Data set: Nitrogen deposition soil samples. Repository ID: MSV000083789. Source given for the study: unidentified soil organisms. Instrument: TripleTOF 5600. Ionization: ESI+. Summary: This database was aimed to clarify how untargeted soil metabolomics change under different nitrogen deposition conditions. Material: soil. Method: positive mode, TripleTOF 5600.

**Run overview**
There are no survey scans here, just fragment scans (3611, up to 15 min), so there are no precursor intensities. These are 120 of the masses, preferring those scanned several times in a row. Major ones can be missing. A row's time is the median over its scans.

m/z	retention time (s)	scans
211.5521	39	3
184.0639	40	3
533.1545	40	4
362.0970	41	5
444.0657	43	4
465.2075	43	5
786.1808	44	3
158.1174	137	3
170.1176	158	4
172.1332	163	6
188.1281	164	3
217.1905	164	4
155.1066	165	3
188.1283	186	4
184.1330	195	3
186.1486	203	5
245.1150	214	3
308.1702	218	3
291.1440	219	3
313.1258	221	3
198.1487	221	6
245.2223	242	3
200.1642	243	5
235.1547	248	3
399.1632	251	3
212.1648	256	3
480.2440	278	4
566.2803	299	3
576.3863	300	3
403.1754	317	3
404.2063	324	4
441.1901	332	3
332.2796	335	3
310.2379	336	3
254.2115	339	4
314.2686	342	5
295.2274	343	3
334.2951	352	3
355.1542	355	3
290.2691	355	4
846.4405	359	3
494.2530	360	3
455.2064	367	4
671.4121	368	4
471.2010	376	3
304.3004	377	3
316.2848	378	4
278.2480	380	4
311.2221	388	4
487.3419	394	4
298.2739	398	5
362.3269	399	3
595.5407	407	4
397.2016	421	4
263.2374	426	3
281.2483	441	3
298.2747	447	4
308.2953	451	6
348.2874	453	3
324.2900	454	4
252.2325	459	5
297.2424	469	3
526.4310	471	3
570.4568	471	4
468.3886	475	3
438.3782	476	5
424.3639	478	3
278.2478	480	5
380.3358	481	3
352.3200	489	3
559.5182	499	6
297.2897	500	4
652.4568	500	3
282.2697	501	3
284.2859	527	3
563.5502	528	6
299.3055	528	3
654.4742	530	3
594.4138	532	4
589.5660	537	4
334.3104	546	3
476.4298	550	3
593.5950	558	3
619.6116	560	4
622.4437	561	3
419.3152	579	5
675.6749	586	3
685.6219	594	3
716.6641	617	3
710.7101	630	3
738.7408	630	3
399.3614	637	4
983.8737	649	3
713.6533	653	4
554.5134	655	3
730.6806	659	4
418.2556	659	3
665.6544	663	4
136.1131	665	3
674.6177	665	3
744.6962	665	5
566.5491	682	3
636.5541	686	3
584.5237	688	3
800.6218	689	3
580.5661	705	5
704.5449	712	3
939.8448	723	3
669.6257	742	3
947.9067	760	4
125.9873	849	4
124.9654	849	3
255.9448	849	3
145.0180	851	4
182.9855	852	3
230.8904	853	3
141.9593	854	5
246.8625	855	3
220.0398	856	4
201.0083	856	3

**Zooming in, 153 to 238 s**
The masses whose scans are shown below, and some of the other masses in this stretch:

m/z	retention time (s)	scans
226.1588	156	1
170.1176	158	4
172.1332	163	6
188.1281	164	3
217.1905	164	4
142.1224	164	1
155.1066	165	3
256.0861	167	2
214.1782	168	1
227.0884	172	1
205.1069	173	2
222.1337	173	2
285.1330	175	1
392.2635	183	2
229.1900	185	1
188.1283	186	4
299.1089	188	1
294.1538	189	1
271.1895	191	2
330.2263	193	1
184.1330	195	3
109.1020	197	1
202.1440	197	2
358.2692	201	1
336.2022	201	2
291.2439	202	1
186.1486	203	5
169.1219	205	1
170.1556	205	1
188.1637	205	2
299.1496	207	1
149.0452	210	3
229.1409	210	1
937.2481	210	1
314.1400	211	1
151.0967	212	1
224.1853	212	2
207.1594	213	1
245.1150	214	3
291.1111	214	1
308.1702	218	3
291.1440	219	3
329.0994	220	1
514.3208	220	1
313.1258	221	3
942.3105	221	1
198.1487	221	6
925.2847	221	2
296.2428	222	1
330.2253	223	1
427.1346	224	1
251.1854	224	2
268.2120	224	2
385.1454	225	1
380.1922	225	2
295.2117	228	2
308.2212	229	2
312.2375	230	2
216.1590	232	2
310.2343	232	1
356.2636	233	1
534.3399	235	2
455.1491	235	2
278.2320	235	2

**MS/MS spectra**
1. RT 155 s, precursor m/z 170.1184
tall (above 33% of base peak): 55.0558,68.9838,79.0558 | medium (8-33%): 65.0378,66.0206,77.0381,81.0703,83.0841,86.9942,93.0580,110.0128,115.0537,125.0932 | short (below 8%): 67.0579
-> Ion C9H16NO2+, likely [M+H]+ of C9H15NO2; structure open. Some main peaks are unassigned, so the spectrum may be mixed.

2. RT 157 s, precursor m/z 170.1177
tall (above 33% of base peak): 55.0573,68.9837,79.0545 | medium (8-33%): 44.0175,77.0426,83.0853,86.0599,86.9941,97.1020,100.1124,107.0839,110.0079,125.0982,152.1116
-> Ion C9H16NO2+, likely [M+H]+ of C9H15NO2; structure open. Some main peaks are unassigned, so the spectrum may be mixed.

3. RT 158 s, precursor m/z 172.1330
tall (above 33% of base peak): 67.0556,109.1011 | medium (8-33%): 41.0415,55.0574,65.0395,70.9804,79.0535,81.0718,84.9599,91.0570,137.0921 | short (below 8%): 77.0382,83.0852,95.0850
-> Ion formula C9H18NO2+; adduct and structure open. A better scan would help confirm this.
Peak assignments: 109.1011: C8H13+ (loss of CH5NO2) | 95.0850: C7H11+ (loss of C2H7NO2) | 83.0852: C6H11+ (loss of C3H7NO2) | 79.0535: C6H7+ | 77.0382: C6H5+ | 67.0556: C5H7+ | 65.0395: C5H5+

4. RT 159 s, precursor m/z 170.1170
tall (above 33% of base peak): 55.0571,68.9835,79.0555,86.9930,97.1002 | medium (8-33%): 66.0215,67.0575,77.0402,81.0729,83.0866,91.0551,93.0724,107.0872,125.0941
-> Ion C9H16NO2+, likely [M+H]+ of C9H15NO2; structure open. Some main peaks are unassigned, so the spectrum may be mixed.

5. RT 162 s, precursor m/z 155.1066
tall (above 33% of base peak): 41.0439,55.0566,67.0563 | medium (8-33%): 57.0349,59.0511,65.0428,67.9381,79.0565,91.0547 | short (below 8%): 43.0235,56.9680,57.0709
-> Ion formula C9H15O2+; adduct and structure open. A better scan would help confirm this. Some main peaks are unassigned, so the spectrum may be mixed.

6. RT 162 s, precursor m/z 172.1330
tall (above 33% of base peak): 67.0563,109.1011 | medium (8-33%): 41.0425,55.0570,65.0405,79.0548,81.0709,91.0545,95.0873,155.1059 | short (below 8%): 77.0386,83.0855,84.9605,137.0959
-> Ion formula C9H18NO2+; adduct and structure open. Some main peaks are unassigned, so the spectrum may be mixed.

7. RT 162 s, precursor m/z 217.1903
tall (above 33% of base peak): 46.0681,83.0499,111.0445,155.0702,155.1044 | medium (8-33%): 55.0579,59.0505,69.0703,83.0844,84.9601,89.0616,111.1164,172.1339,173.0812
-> Neutral losses: C2H7N to 172.1339. Fragments with one fitting formula: 111.1164 C8H15+, 83.0844 C6H11+, 69.0703 C5H9+, 59.0505 C3H7O+.

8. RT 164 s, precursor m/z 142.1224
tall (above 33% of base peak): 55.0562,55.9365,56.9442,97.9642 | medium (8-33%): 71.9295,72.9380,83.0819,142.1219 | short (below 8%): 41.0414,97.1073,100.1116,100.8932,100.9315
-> Best ion formula, uncertain: C8H16NO+. The call may need more than this one scan. Some main peaks are unassigned, so the spectrum may be mixed.

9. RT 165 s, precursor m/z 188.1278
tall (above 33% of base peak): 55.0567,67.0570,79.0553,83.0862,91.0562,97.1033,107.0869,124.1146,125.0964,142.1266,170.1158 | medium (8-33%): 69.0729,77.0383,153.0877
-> Ion formula C9H18NO3+; adduct and structure open. A better scan would help confirm this.

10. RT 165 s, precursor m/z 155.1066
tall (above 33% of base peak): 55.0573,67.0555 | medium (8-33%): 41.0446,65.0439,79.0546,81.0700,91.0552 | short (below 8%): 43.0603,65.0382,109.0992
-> Ion C9H15O2+, likely [M+H]+ of C9H14O2; structure open.
Peak assignments: 91.0552: C7H7+ | 81.0700: C6H9+ (loss of C3H6O2) | 79.0546: C6H7+ (loss of C3H8O2) | 67.0555: C5H7+ (loss of C4H8O2) | 65.0382: C5H5+ (loss of C4H10O2)

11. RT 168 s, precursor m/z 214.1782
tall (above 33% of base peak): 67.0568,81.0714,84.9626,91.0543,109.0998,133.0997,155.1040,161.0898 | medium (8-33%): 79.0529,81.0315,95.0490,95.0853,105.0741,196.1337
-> Neutral losses: C3H9N to 155.1040.

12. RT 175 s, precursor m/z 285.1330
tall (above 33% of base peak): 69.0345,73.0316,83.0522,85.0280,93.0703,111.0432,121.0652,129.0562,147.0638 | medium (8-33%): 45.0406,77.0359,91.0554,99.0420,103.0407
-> Ion C14H21O6+, likely [M+H]+ of C14H20O6; structure open.
Ranked candidates for C14H20O6 [M+H]+: Cc1ccc(C2OCC(O)C(C(O)C(O)CO)O2)cc1 (0.11) | Cc1ccc(C2OC(CO)C(O)C(C(O)CO)O2)cc1 (0.09) | OCC(O)C1OCc2ccccc2COC1C(O)CO (0.06) | something else (0.74)
Peak assignments: 129.0562: C6H9O3+ | 121.0652: C8H9O+ | 111.0432: C6H7O2+ | 103.0407: C4H7O3+ | 93.0703: C7H9+ | 91.0554: C7H7+ | 85.0280: C4H5O2+ | 69.0345: C4H5O+

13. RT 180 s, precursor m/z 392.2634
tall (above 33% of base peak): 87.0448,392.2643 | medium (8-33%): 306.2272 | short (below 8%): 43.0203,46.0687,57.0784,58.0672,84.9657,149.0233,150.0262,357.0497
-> Fragments with one fitting formula: 87.0448 C4H7O2+. Tentative formulas, best first: C19H38NO7+ 0.41.

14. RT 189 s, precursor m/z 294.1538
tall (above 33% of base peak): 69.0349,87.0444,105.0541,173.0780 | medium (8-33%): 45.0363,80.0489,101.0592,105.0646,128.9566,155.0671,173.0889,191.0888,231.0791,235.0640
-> Fragments with one fitting formula: 105.0646 C3H9N2O2+, 105.0541 C4H9O3+, 87.0444 C4H7O2+, 69.0349 C4H5O+.

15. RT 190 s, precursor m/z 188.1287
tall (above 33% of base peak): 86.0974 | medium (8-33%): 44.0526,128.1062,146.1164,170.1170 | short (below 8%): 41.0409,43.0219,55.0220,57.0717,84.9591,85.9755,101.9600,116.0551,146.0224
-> Ion C9H18NO3+, likely [M+H]+ of C9H17NO3; structure open. Likely class: Carboxylic acids and derivatives.
Ranked candidates for C9H17NO3 [M+H]+: 3-[acetyl(butyl)amino]propanoic acid, CCCCN(CCC(=O)O)C(C)=O (0.46) | something else (0.54)
Peak assignments: 170.1170: C9H16NO2+ (loss of H2O) | 146.1164: C7H16NO2+ (loss of C2H2O) | 128.1062: C7H14NO+ (loss of C2H4O2) | 86.0974: C5H12N+

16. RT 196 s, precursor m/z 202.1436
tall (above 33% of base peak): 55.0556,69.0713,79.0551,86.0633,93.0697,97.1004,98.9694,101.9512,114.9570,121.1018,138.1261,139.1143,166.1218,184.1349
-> Ion C10H20NO3+, likely [M+H]+ of C10H19NO3; structure open. Likely class: Fatty Acyls.
Ranked candidates for C10H19NO3 [M+H]+: 10-amino-10-oxodecanoic acid, NC(=O)CCCCCCCCC(=O)O (0.43) | something else (0.57)
Peak assignments: 184.1349: C10H18NO2+ (loss of H2O) | 166.1218: C10H16NO+ (loss of 2 H2O) | 121.1018: C9H13+ | 97.1004: C7H13+ | 93.0697: C7H9+ | 79.0551: C6H7+ | 69.0713: C5H9+ | 55.0556: C4H7+

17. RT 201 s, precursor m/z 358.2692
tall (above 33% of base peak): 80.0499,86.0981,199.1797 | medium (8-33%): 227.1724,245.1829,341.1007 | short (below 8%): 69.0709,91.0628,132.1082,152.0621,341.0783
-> Fragments with one fitting formula: 86.0981 C5H12N+, 80.0499 C5H6N+, 69.0709 C5H9+. Possible markers: 86.0981 (leucine or isoleucine immonium). Tentative formulas, best first: C18H36N3O4+ 0.15.

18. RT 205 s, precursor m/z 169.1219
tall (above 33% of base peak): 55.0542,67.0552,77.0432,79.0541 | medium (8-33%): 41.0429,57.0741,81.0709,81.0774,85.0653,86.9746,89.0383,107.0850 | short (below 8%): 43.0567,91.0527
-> Ion formula C10H17O2+; adduct and structure open.
Peak assignments: 107.0850: C8H11+ (loss of C2H6O2) | 89.0383: C7H5+ | 85.0653: C5H9O+ (loss of C5H8O) | 81.0709: C6H9+ (loss of C4H8O2) | 79.0541: C6H7+ (loss of C4H10O2) | 67.0552: C5H7+ | 55.0542: C4H7+

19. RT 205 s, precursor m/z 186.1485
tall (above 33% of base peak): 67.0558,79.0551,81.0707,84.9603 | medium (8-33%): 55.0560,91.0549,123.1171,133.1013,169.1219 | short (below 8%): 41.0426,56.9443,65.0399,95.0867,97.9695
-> Ion formula C10H20NO2+; adduct and structure open.
Peak assignments: 169.1219: C10H17O2+ (loss of NH3) | 133.1013: C10H13+ (loss of 2 H2O + NH3) | 123.1171: C9H15+ (loss of CH5NO2) | 95.0867: C7H11+ (loss of C3H9NO2) | 91.0549: C7H7+ | 81.0707: C6H9+ | 79.0551: C6H7+ | 67.0558: C5H7+ | 65.0399: C5H5+ | 55.0560: C4H7+

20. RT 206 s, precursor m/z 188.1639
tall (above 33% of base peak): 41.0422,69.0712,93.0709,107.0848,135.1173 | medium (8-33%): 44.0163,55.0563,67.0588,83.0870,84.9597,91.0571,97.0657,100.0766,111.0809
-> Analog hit: 3-Hydroxydecanoic acid | CCCCCCCC(O)CC(=O)O | [M+H]+ | delta -0.9840 | +HN -O. (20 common, 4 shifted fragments) That gives C10H21NO2 ([M+H]+). Likely change: O replaced by NH (such as acid to amide). The link is tentative.
Peak assignments: 135.1173: C10H15+ (loss of 2 H2O + NH3) | 111.0809: C7H11O+ | 107.0848: C8H11+ | 100.0766: C5H10NO+ (loss of C5H12O) | 97.0657: C6H9O+ | 93.0709: C7H9+ | 83.0870: C6H11+ | 69.0712: C5H9+

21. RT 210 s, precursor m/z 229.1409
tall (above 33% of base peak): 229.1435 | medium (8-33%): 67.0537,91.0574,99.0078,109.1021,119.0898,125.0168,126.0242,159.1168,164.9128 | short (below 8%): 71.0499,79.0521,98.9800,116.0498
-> Ion formula C10H22NaO4+; adduct and structure open. This ion alone may not settle the call.

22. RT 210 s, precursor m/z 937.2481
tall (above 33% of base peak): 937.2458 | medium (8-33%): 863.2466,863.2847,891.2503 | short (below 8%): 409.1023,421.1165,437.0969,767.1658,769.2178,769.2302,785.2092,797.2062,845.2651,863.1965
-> Neutral losses: CH2O2 to 891.2503, C2H2O3 to 863.2466.

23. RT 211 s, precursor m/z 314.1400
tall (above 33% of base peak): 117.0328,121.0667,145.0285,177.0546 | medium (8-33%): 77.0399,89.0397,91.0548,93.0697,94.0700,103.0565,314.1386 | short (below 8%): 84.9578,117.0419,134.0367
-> Putatively feruloyltyramine (C18H19NO4, [M+H]+): COc1cc(C=CC(=O)NCCc2ccc(O)cc2)ccc1O. (Benzenoids / Phenols).
Peak assignments: 314.1386: C18H20NO4+ precursor | 177.0546: C10H9O3+ feruloyl acylium | 145.0285: C9H5O2+ | 121.0667: C8H9O+ | 117.0328: C8H5O+ | 93.0697: C7H9+ | 91.0548: C7H7+ benzyl/tropylium | 89.0397: C7H5+ | 77.0399: C6H5+ phenyl

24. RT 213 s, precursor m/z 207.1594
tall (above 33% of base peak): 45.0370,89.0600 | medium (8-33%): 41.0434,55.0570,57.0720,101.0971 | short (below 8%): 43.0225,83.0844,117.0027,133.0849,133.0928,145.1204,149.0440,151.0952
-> [M+H]+ of C10H22O4; best candidate, uncertain: Triethylene glycol monobutyl ether, CCCCOCCOCCOCCO. Some main peaks are unassigned, so the spectrum may be mixed.

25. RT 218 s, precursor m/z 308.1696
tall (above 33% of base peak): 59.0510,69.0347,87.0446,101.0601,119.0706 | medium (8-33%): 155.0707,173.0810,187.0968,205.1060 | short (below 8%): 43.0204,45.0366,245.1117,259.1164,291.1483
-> Ion C13H26NO7+, likely [M+NH4]+ of C13H22O7; structure open. Likely class: Carboxylic acids and derivatives.
Ranked candidates for C13H22O7 [M+NH4]+: COC(=O)CC(C)OC(=O)CC(C)OC(=O)CC(C)O (0.46) | something else (0.54)
Peak assignments: 259.1164: C12H19O6+ | 205.1060: C9H17O5+ | 187.0968: C9H15O4+ | 173.0810: C8H13O4+ | 155.0707: C8H11O3+ | 119.0706: C5H11O3+ | 101.0601: C5H9O2+ | 87.0446: C4H7O2+ | 69.0347: C4H5O+

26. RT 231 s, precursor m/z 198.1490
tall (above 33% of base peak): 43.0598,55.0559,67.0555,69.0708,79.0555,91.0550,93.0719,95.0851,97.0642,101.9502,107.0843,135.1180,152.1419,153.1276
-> Ion formula C11H20NO2+; adduct and structure open.
Ranked candidates for C11H19NO2 [M+H]+: azacyclododecane-2,12-dione, O=C1CCCCCCCCCC(=O)N1 (0.10) | something else (0.90)
Peak assignments: 153.1276: C10H17O+ (loss of CH3NO) | 135.1180: C10H15+ (loss of CH5NO2) | 107.0843: C8H11+ (loss of C3H9NO2) | 97.0642: C6H9O+ | 95.0851: C7H11+ | 91.0550: C7H7+ | 79.0555: C6H7+ | 69.0708: C5H9+ | 67.0555: C5H7+ | 55.0559: C4H7+

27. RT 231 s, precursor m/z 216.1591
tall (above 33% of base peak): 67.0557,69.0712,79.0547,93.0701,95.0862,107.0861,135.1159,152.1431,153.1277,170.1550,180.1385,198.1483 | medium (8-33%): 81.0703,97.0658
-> Ion C11H22NO3+, likely [M+H]+ of C11H21NO3; structure open. Likely class: Fatty Acyls.
Ranked candidates for C11H21NO3 [M+H]+: 11-amino-11-oxoundecanoic acid, NC(=O)CCCCCCCCCC(=O)O (in silico) (0.18) | something else (0.82)
Peak assignments: 198.1483: C11H20NO2+ (loss of H2O) | 180.1385: C11H18NO+ (loss of 2 H2O) | 170.1550: C10H20NO+ (loss of CH2O2) | 153.1277: C10H17O+ (loss of CH5NO2) | 152.1431: C10H18N+ (loss of CH2O2 + H2O) | 135.1159: C10H15+ | 107.0861: C8H11+ | 97.0658: C6H9O+ | 95.0862: C7H11+ | 93.0701: C7H9+ | 81.0703: C6H9+ | 79.0547: C6H7+ | 69.0712: C5H9+ | 67.0557: C5H7+

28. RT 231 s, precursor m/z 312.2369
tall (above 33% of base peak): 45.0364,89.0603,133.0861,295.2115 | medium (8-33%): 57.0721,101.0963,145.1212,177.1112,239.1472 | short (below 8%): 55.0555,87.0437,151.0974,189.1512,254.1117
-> Ion C14H34NO6+, likely [M+NH4]+ of C14H30O6; structure open. Likely class: Organooxygen compounds.
Ranked candidates for C14H30O6 [M+NH4]+: 2-[2-[2-[2-(2-butoxyethoxy)ethoxy]ethoxy]ethoxy]ethanol, CCCCOCCOCCOCCOCCOCCO (0.46) | something else (0.54)
Peak assignments: 295.2115: C14H31O6+ (loss of NH3) | 239.1472: C10H23O6+ (loss of C4H11N) | 145.1212: C8H17O2+ | 133.0861: C6H13O3+ | 101.0963: C6H13O+ | 89.0603: C4H9O2+

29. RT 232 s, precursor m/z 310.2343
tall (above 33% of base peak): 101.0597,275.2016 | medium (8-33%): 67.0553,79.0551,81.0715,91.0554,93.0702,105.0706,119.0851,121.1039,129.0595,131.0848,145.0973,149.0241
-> Best ion formula, uncertain: C18H32NO3+. A better scan would help confirm this.
Peak assignments: 275.2016: C18H27O2+ (loss of H2O + NH3) | 131.0848: C10H11+ | 119.0851: C9H11+ | 105.0706: C8H9+ | 101.0597: C5H9O2+ | 93.0702: C7H9+ | 91.0554: C7H7+ | 81.0715: C6H9+ | 79.0551: C6H7+ | 67.0553: C5H7+

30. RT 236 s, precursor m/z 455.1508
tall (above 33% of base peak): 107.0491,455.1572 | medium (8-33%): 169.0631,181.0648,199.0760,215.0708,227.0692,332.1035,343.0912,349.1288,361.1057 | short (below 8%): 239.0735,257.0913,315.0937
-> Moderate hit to epsilon-viniferin, Oc1ccc(C=Cc2cc(O)cc3c2C(c2cc(O)cc(O)c2)C(c2ccc(O)cc2)O3)cc1; C28H22O6 as [M+H]+. The formula is firmer than the structure. Belongs to Phenylpropanoids and polyketides > 2-arylbenzofuran flavonoids.
Peak assignments: 361.1057: C22H17O5+ (loss of C6H6O) | 227.0692: C14H11O3+ | 215.0708: C13H11O3+ | 199.0760: C13H11O2+ | 181.0648: C13H9O+ | 107.0491: C7H7O+

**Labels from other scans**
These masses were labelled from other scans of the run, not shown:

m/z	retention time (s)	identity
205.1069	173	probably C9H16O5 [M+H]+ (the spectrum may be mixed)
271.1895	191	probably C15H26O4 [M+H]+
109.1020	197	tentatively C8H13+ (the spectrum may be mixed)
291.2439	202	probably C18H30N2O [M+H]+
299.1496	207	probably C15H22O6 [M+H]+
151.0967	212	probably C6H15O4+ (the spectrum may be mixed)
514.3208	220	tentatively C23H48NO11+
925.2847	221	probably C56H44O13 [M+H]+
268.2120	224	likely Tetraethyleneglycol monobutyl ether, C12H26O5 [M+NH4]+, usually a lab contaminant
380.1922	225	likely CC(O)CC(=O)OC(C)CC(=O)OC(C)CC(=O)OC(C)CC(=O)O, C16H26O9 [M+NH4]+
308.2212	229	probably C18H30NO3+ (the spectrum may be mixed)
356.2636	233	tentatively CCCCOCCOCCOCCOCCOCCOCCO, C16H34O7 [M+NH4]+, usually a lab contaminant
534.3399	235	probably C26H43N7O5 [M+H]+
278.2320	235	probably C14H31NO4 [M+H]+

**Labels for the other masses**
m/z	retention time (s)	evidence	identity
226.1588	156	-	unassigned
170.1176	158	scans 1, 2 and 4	probably C9H15NO2 [M+H]+ (the spectrum may be mixed)
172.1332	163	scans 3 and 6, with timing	probably [M+NH4]+ of the molecule that gives 155.1066 (C9H14O2)
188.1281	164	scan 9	probably C9H18NO3+
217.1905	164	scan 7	unassigned
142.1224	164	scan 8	tentatively C8H16NO+ (the spectrum may be mixed)
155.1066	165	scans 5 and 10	probably C9H14O2 [M+H]+
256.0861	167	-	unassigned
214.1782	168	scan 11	unassigned
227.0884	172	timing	probably [M+Na]+ of the molecule that gives 205.1069 (C9H16O5)
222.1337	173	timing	probably [M+NH4]+ of the molecule that gives 205.1069 (C9H16O5)
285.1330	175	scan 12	probably C14H20O6 [M+H]+
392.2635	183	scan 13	unassigned
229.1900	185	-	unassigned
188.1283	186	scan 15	probably C9H17NO3 [M+H]+
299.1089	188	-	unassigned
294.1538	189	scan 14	unassigned
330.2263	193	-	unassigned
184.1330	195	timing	probably [M+H-H2O]+ of the molecule that gives 202.1440 (C10H19NO3)
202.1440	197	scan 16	probably C10H19NO3 [M+H]+
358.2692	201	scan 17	unassigned
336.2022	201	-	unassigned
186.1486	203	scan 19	C10H20NO2+
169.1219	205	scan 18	C10H17O2+
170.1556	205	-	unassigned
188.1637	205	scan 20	probably C10H21NO2 [M+H]+
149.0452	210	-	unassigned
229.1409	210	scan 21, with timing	probably [M+Na]+ of the molecule that gives 207.1594 (tentatively Triethylene glycol monobutyl ether), usually a lab contaminant
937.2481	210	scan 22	unassigned
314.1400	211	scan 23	putatively feruloyltyramine, C18H19NO4 [M+H]+
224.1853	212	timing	probably [M+NH4]+ of the molecule that gives 207.1594 (tentatively Triethylene glycol monobutyl ether), usually a lab contaminant
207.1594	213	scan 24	tentatively Triethylene glycol monobutyl ether, C10H22O4 [M+H]+ (the spectrum may be mixed), usually a lab contaminant
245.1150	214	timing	probably [M+K]+ of the molecule that gives 207.1594 (tentatively Triethylene glycol monobutyl ether), usually a lab contaminant
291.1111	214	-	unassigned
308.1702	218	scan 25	probably C13H22O7 [M+NH4]+
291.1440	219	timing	probably [M+H]+ of the molecule that gives 308.1702 (C13H22O7)
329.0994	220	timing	probably [M+K]+ of the molecule that gives 308.1702 (C13H22O7)
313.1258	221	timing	probably [M+Na]+ of the molecule that gives 308.1702 (C13H22O7)
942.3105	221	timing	probably [M+NH4]+ of the molecule that gives 925.2847 (C56H44O13)
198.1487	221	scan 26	C11H20NO2+
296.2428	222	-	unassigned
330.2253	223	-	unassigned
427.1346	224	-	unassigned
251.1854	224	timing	probably [M+H]+ of the molecule that gives 268.2120 (likely Tetraethyleneglycol monobutyl ether), usually a lab contaminant
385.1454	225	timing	probably [M+Na]+ of the molecule that gives 380.1922 (C16H26O9)
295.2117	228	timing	probably [M+H]+ of the molecule that gives 312.2375 (C14H30O6)
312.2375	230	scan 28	probably C14H30O6 [M+NH4]+
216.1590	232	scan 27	probably C11H21NO3 [M+H]+
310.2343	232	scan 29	tentatively C18H32NO3+
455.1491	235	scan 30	tentatively epsilon-viniferin or an isomer, C28H22O6 [M+H]+

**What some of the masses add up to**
- At 165 s, 2 masses probably come from one molecule, C9H14O2: 155.1066 [M+H]+ and 172.1332 [M+NH4]+.
- At 173 s, 3 masses probably come from one molecule, C9H16O5: 205.1069 [M+H]+, 227.0884 [M+Na]+ and 222.1337 [M+NH4]+.
- At 197 s, 2 masses probably come from one molecule, C10H19NO3: 202.1440 [M+H]+ and 184.1330 [M+H-H2O]+.
- At 213 s, 4 masses probably come from one molecule, tentatively Triethylene glycol monobutyl ether (C10H22O4), usually a lab contaminant: 207.1594 [M+H]+, 229.1409 [M+Na]+, 224.1853 [M+NH4]+ and 245.1150 [M+K]+.
- At 218 s, 4 masses probably come from one molecule, C13H22O7: 308.1702 [M+NH4]+, 291.1440 [M+H]+, 313.1258 [M+Na]+ and 329.0994 [M+K]+.
- At 221 s, 2 masses probably come from one molecule, C56H44O13: 925.2847 [M+H]+ and 942.3105 [M+NH4]+.
- At 224 s, 2 masses probably come from one molecule, likely Tetraethyleneglycol monobutyl ether (C12H26O5), usually a lab contaminant: 268.2120 [M+NH4]+ and 251.1854 [M+H]+.
- At 225 s, 2 masses probably come from one molecule, likely CC(O)CC(=O)OC(C)CC(=O)OC(C)CC(=O)OC(C)CC(=O)O (C16H26O9): 380.1922 [M+NH4]+ and 385.1454 [M+Na]+.
- At 230 s, 2 masses probably come from one molecule, C14H30O6: 312.2375 [M+NH4]+ and 295.2117 [M+H]+.